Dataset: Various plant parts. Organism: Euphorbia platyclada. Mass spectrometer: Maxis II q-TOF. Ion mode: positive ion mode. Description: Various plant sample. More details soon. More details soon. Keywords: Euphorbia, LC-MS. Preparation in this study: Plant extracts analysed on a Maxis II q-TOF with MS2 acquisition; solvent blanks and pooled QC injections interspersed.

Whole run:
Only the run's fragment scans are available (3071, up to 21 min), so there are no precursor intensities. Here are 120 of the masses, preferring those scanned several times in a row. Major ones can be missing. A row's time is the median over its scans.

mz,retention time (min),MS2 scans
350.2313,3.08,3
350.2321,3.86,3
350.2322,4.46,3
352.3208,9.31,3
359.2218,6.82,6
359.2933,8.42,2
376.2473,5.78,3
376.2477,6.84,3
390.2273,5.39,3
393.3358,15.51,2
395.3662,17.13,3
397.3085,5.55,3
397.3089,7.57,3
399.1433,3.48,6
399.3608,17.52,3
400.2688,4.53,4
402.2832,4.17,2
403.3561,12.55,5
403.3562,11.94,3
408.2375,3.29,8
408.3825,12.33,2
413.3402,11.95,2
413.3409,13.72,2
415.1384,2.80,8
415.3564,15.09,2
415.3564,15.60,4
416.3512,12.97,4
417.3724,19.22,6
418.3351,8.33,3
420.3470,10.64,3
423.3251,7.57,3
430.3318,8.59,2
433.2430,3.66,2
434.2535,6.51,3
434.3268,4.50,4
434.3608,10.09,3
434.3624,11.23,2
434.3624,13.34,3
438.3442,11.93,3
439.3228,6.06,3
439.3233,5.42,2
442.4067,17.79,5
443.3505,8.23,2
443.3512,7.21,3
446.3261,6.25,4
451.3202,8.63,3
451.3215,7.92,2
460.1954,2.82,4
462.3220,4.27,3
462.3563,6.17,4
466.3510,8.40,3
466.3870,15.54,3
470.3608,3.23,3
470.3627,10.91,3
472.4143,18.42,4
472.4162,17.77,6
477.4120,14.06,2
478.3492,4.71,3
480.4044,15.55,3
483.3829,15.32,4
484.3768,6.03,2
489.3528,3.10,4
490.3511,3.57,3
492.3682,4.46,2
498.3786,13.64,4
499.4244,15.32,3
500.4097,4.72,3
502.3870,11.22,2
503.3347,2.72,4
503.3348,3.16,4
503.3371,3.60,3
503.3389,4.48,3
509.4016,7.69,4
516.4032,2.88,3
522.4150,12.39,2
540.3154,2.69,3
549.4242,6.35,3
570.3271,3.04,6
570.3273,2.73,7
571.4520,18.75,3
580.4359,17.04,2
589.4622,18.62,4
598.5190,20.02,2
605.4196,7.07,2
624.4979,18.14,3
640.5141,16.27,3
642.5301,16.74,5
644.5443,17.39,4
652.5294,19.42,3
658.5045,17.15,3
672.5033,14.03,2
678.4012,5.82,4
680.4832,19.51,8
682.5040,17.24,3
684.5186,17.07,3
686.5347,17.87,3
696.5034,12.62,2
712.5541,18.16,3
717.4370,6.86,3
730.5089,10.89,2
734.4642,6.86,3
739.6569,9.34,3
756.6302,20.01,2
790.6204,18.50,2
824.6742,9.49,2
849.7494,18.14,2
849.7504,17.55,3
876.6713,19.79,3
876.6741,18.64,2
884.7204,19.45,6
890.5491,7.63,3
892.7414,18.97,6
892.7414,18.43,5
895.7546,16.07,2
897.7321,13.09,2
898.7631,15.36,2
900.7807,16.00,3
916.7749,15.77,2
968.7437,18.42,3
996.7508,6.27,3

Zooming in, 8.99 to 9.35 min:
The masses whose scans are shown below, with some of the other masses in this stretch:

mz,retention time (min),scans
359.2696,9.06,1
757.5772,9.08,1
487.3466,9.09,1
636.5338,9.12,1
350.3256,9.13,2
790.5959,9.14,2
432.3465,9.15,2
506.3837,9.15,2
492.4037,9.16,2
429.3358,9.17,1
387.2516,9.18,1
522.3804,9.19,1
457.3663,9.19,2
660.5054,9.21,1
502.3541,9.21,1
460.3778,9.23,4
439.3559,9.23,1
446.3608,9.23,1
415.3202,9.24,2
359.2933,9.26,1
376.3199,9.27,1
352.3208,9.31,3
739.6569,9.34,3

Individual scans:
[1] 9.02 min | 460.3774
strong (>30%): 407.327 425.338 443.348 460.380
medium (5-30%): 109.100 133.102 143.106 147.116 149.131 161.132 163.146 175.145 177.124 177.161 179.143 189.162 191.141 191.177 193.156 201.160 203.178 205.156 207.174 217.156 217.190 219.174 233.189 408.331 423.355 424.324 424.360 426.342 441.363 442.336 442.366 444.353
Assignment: Composition C29H50NO3+; not identified further.
Assigned peaks: 460.380 C29H50NO3+ (precursor); 443.348 C29H47O3+; 442.366 C29H48NO2+; 425.338 C29H45O2+; 424.360 C29H46NO+; 407.327 C29H43O+; 233.189 C16H25O+; 219.174 C15H23O+; 217.156 C15H21O+; 207.174 C14H23O+; 193.156 C13H21O+; 191.141 C13H19O+; 179.143 C12H19O+; 163.146 C12H19+; 147.116 C11H15+; 143.106 C8H15O2+; 109.100 C8H13+

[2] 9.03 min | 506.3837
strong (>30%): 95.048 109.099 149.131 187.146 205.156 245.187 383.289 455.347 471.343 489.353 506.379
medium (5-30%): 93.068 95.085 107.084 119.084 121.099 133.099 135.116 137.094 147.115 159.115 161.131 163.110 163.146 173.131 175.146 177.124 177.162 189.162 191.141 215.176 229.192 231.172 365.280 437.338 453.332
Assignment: Ion C30H52NO5+, likely [M+NH4]+ of C30H48O5; structure open.
Assigned peaks: 506.379 C30H52NO5+ (precursor); 489.353 C30H49O5+; 471.343 C30H47O4+; 453.332 C30H45O3+; 245.187 C17H25O+; 231.172 C16H23O+; 191.141 C13H19O+; 187.146 C14H19+; 173.131 C13H17+; 163.146 C12H19+; 163.110 C11H15O+; 159.115 C12H15+; 137.094 C9H13O+; 135.116 C10H15+; 119.084 C9H11+; 109.099 C8H13+; 107.084 C8H11+; 95.085 C7H11+; 95.048 C6H7O+; 93.068 C7H9+

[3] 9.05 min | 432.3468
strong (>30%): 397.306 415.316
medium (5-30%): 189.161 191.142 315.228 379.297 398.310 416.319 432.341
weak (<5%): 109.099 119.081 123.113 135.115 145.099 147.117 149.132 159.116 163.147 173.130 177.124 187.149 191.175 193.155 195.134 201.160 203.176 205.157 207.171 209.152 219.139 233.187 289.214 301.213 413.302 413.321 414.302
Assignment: Ion C27H46NO3+, likely [M+NH4]+ of C27H42O3; structure open.
Assigned peaks: 415.316 C27H43O3+; 397.306 C27H41O2+; 379.297 C27H39O+; 315.228 C21H31O2+; 209.152 C13H21O2+; 191.142 C13H19O+; 187.149 C14H19+

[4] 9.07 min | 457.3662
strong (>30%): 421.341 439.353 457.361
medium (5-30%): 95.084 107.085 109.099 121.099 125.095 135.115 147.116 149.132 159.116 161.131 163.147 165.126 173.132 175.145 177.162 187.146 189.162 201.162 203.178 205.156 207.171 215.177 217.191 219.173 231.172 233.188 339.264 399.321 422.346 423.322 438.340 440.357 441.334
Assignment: Ion C30H49O3+, likely [M+H]+ of C30H48O3; structure open.
Assigned peaks: 441.334 C29H45O3+; 439.353 C30H47O2+; 423.322 C29H43O2+; 421.341 C30H45O+; 399.321 C27H43O2+; 339.264 C24H35O+; 233.188 C16H25O+; 231.172 C16H23O+; 219.173 C15H23O+; 215.177 C16H23+; 205.156 C14H21O+; 201.162 C15H21+; 187.146 C14H19+; 173.132 C13H17+; 165.126 C11H17O+; 163.147 C12H19+; 159.116 C12H15+; 147.116 C11H15+; 135.115 C10H15+; 125.095 C8H13O+; 109.099 C8H13+; 107.085 C8H11+; 95.084 C7H11+

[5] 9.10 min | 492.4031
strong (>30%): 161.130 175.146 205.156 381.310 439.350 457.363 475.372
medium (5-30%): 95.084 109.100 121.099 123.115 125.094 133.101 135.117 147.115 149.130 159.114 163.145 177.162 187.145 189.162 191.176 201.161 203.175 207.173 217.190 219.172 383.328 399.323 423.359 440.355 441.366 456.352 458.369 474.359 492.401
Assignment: Ion formula probably C30H54NO4+. A better scan would help confirm this.
Assigned peaks: 492.401 C30H54NO4+ (precursor); 475.372 C30H51O4+; 457.363 C30H49O3+; 399.323 C27H43O2+; 383.328 C27H43O+; 219.172 C15H23O+; 207.173 C14H23O+; 205.156 C14H21O+; 201.161 C15H21+; 175.146 C13H19+; 147.115 C11H15+; 135.117 C10H15+; 125.094 C8H13O+; 123.115 C9H15+; 109.100 C8H13+; 95.084 C7H11+

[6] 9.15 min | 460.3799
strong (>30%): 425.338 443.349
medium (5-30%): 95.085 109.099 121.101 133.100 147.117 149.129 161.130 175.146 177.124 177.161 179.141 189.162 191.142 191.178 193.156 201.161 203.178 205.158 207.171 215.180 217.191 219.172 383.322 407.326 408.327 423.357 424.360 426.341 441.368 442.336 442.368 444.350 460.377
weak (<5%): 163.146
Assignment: Ion C29H50NO3+, likely [M+NH4]+ of C29H46O3; structure open.
Assigned peaks: 460.377 C29H50NO3+ (precursor); 443.349 C29H47O3+; 442.368 C29H48NO2+; 425.338 C29H45O2+; 424.360 C29H46NO+; 407.326 C29H43O+; 219.172 C15H23O+; 215.180 C16H23+; 205.158 C14H21O+; 201.161 C15H21+; 191.142 C13H19O+; 179.141 C12H19O+; 163.146 C12H19+; 147.117 C11H15+; 109.099 C8H13+; 95.085 C7H11+

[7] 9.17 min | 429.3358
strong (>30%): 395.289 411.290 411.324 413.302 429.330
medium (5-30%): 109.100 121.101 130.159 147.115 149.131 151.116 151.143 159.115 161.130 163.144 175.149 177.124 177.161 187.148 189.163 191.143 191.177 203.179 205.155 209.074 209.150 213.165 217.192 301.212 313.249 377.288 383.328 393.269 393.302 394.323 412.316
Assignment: Composition C28H45O3+; not identified further.
Assigned peaks: 413.302 C27H41O3+; 411.324 C28H43O2+; 395.289 C27H39O2+; 383.328 C27H43O+; 313.249 C22H33O+; 301.212 C20H29O2+; 213.165 C16H21+; 191.143 C13H19O+; 187.148 C14H19+; 175.149 C13H19+; 159.115 C12H15+; 147.115 C11H15+; 109.100 C8H13+

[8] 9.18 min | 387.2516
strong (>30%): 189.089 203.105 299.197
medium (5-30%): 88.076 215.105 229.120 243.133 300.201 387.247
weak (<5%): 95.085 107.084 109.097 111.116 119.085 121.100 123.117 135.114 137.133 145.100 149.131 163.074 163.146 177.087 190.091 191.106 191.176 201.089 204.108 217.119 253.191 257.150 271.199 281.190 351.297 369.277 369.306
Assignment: Ion C24H35O4+, likely [M+H]+ of C24H34O4; structure open.
Assigned peaks: 299.197 C20H27O2+; 229.120 C15H17O2+; 215.105 C14H15O2+; 203.105 C13H15O2+; 189.089 C12H13O2+; 111.116 C8H15+; 95.085 C7H11+

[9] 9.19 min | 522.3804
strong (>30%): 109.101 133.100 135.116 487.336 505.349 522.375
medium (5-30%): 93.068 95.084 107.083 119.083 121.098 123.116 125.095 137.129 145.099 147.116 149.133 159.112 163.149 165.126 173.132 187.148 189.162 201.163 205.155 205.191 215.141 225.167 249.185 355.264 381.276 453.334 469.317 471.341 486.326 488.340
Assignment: Ion formula probably C30H52NO6+.
Assigned peaks: 522.375 C30H52NO6+ (precursor); 505.349 C30H49O6+; 487.336 C30H47O5+; 249.185 C16H25O2+; 215.141 C15H19O+; 201.163 C15H21+; 187.148 C14H19+; 173.132 C13H17+; 165.126 C11H17O+; 163.149 C12H19+; 147.116 C11H15+; 145.099 C11H13+; 135.116 C10H15+; 125.095 C8H13O+; 123.116 C9H15+; 109.101 C8H13+; 95.084 C7H11+; 93.068 C7H9+

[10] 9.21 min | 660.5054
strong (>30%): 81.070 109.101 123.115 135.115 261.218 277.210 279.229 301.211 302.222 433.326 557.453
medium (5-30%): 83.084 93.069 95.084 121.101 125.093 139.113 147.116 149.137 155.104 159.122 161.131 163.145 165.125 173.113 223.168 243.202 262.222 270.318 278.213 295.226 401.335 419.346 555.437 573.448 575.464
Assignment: Low-mass fragments fit 83.084 C6H11+.

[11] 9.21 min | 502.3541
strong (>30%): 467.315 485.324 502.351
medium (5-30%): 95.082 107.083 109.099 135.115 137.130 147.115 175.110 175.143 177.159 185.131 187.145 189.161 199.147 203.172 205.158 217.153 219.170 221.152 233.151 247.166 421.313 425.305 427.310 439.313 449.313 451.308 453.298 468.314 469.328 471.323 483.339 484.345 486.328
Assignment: Ion formula probably C30H48NO5+.
Assigned peaks: 502.351 C30H48NO5+ (precursor); 485.324 C30H45O5+; 484.345 C30H46NO4+; 468.314 C29H42NO4+; 467.315 C30H43O4+; 453.298 C29H41O4+; 425.305 C28H41O3+; 421.313 C29H41O2+; 247.166 C16H23O2+; 233.151 C15H21O2+; 221.152 C14H21O2+; 205.158 C14H21O+; 199.147 C15H19+; 185.131 C14H17+; 175.110 C12H15O+; 147.115 C11H15+; 135.115 C10H15+

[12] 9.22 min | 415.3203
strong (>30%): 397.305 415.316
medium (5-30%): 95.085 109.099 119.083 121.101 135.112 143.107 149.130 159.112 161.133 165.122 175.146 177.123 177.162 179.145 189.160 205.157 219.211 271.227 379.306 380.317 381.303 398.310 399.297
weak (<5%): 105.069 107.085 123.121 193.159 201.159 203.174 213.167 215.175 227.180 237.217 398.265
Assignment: Composition C27H43O3+; not identified further.
Assigned peaks: 415.316 C27H43O3+ (precursor); 397.305 C27H41O2+; 271.227 C16H31O3+; 227.180 C17H23+; 219.211 C16H27+; 205.157 C14H21O+; 193.159 C13H21O+; 179.145 C12H19O+; 175.146 C13H19+; 143.107 C8H15O2+; 119.083 C9H11+; 109.099 C8H13+; 107.085 C8H11+; 105.069 C8H9+; 95.085 C7H11+

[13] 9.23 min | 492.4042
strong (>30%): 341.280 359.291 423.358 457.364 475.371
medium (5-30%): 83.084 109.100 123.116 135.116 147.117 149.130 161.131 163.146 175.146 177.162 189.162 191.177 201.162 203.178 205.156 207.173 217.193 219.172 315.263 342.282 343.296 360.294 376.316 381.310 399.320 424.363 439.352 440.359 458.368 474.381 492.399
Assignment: [M+NH4]+ of C30H50O4; a weak lead is CC(C)(C=CCC(C)(O)C1CCC2(C)C1CCC1C3(C)CCC(=O)C(C)(C)C3CCC12C)OO or something close to it.
Assigned peaks: 492.399 C30H54NO4+ (precursor); 457.364 C30H49O3+; 439.352 C30H47O2+; 399.320 C27H43O2+; 381.310 C27H41O+; 376.316 C24H42NO2+; 359.291 C24H39O2+; 343.296 C24H39O+; 219.172 C15H23O+; 207.173 C14H23O+; 205.156 C14H21O+; 201.162 C15H21+; 175.146 C13H19+; 163.146 C12H19+; 147.117 C11H15+; 135.116 C10H15+; 123.116 C9H15+; 109.100 C8H13+; 83.084 C6H11+
Candidates for C30H50O4 [M+NH4]+, with the chance of each: CC(C)(C=CCC(C)(O)C1CCC2(C)C1CCC1C3(C)CCC(=O)C(C)(C)C3CCC12C)OO: 0.35; not listed: 0.65

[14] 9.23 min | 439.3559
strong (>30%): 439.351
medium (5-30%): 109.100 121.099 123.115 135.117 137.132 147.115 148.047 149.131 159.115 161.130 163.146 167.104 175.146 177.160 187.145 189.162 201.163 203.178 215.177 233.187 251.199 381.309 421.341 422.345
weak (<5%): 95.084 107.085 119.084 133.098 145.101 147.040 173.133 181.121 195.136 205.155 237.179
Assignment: Composition C30H47O2+; not identified further. A better scan would help confirm this.
Assigned peaks: 439.351 C30H47O2+ (precursor); 421.341 C30H45O+; 251.199 C16H27O2+; 215.177 C16H23+; 201.163 C15H21+; 195.136 C12H19O2+; 181.121 C11H17O2+; 175.146 C13H19+; 173.133 C13H17+; 159.115 C12H15+; 147.115 C11H15+; 145.101 C11H13+; 135.117 C10H15+; 123.115 C9H15+; 119.084 C9H11+; 109.100 C8H13+; 107.085 C8H11+; 95.084 C7H11+

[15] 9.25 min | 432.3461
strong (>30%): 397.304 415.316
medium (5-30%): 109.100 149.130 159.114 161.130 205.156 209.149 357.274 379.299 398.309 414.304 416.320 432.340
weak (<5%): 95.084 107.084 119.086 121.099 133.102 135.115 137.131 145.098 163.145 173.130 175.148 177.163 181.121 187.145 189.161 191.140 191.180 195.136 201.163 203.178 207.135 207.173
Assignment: Ion C27H46NO3+, likely [M+NH4]+ of C27H42O3; structure open. Likely class: Steroids and steroid derivatives.
Assigned peaks: 415.316 C27H43O3+; 379.299 C27H39O+; 357.274 C24H37O2+; 207.135 C13H19O2+; 195.136 C12H19O2+; 191.140 C13H19O+; 173.130 C13H17+; 109.100 C8H13+

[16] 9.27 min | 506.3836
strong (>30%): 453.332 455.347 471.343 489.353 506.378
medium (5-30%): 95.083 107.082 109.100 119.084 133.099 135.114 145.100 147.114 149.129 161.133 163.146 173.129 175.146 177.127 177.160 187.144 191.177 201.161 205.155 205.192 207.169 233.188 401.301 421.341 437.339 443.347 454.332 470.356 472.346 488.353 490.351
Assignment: Ion formula probably C30H52NO5+.
Assigned peaks: 506.378 C30H52NO5+ (precursor); 490.351 C29H48NO5+; 489.353 C30H49O5+; 471.343 C30H47O4+; 470.356 C30H48NO3+; 454.332 C29H44NO3+; 453.332 C30H45O3+; 443.347 C29H47O3+; 401.301 C26H41O3+; 233.188 C16H25O+; 201.161 C15H21+; 177.127 C12H17O+; 175.146 C13H19+; 163.146 C12H19+; 145.100 C11H13+; 119.084 C9H11+; 109.100 C8H13+

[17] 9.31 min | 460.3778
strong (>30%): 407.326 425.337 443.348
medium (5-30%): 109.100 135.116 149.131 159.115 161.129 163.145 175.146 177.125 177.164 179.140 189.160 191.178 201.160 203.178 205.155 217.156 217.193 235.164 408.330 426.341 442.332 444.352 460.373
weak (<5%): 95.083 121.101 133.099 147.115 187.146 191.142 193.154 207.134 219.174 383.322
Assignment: Ion C29H50NO3+, likely [M+NH4]+ of C29H46O3; structure open.
Assigned peaks: 460.373 C29H50NO3+ (precursor); 443.348 C29H47O3+; 425.337 C29H45O2+; 407.326 C29H43O+; 217.156 C15H21O+; 191.142 C13H19O+; 187.146 C14H19+; 175.146 C13H19+; 159.115 C12H15+; 147.115 C11H15+; 135.116 C10H15+; 109.100 C8H13+; 95.083 C7H11+

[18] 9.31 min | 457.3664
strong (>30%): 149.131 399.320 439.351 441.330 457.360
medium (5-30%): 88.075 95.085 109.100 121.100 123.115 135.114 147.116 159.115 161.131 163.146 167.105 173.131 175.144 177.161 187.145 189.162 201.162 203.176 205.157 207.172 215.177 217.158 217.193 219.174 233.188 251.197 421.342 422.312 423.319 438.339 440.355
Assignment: Neutral losses: 2 H2O to 421.342. Low-mass fragments fit 88.075 C4H10NO+. Formula candidates: C25H49N2O5+, score 0.16.

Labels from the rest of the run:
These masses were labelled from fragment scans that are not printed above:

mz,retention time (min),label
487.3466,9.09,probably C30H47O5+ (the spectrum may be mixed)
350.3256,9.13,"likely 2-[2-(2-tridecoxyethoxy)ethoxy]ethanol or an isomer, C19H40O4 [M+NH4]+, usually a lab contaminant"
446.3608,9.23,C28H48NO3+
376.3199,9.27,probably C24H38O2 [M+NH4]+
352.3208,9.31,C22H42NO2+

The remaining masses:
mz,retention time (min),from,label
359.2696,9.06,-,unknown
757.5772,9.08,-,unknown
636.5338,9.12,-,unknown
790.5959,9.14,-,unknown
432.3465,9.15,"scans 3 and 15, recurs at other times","probably C27H42O3 [M+NH4]+ (perhaps background, or a peak's tail)"
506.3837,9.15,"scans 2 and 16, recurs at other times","probably C30H48O5 [M+NH4]+ (perhaps background, or a peak's tail)"
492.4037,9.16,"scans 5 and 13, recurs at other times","tentatively CC(C)(C=CCC(C)(O)C1CCC2(C)C1CCC1C3(C)CCC(=O)C(C)(C)C3CCC12C)OO or an isomer, C30H50O4 [M+NH4]+ (perhaps background, or a peak's tail)"
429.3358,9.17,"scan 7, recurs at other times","C28H45O3+ (perhaps background, or a peak's tail)"
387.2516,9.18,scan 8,probably C24H34O4 [M+H]+
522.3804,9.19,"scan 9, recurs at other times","tentatively C30H52NO6+ (perhaps background, or a peak's tail)"
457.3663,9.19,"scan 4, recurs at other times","probably C30H48O3 [M+H]+ (perhaps background, or a peak's tail)"
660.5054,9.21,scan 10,unknown
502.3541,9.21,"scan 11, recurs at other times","tentatively C30H48NO5+ (perhaps background, or a peak's tail)"
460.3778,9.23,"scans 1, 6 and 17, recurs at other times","probably C29H46O3 [M+NH4]+ (perhaps background, or a peak's tail)"
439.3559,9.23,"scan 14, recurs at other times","probably C30H47O2+ (perhaps background, or a peak's tail)"
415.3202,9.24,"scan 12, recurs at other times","C27H43O3+ (perhaps background, or a peak's tail)"
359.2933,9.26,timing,probably [M+H]+ of the molecule that gives 376.3199 (C24H38O2)
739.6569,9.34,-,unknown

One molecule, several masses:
- At 9.27 min, 2 masses probably come from one molecule, C24H38O2: 376.3199 [M+NH4]+ and 359.2933 [M+H]+.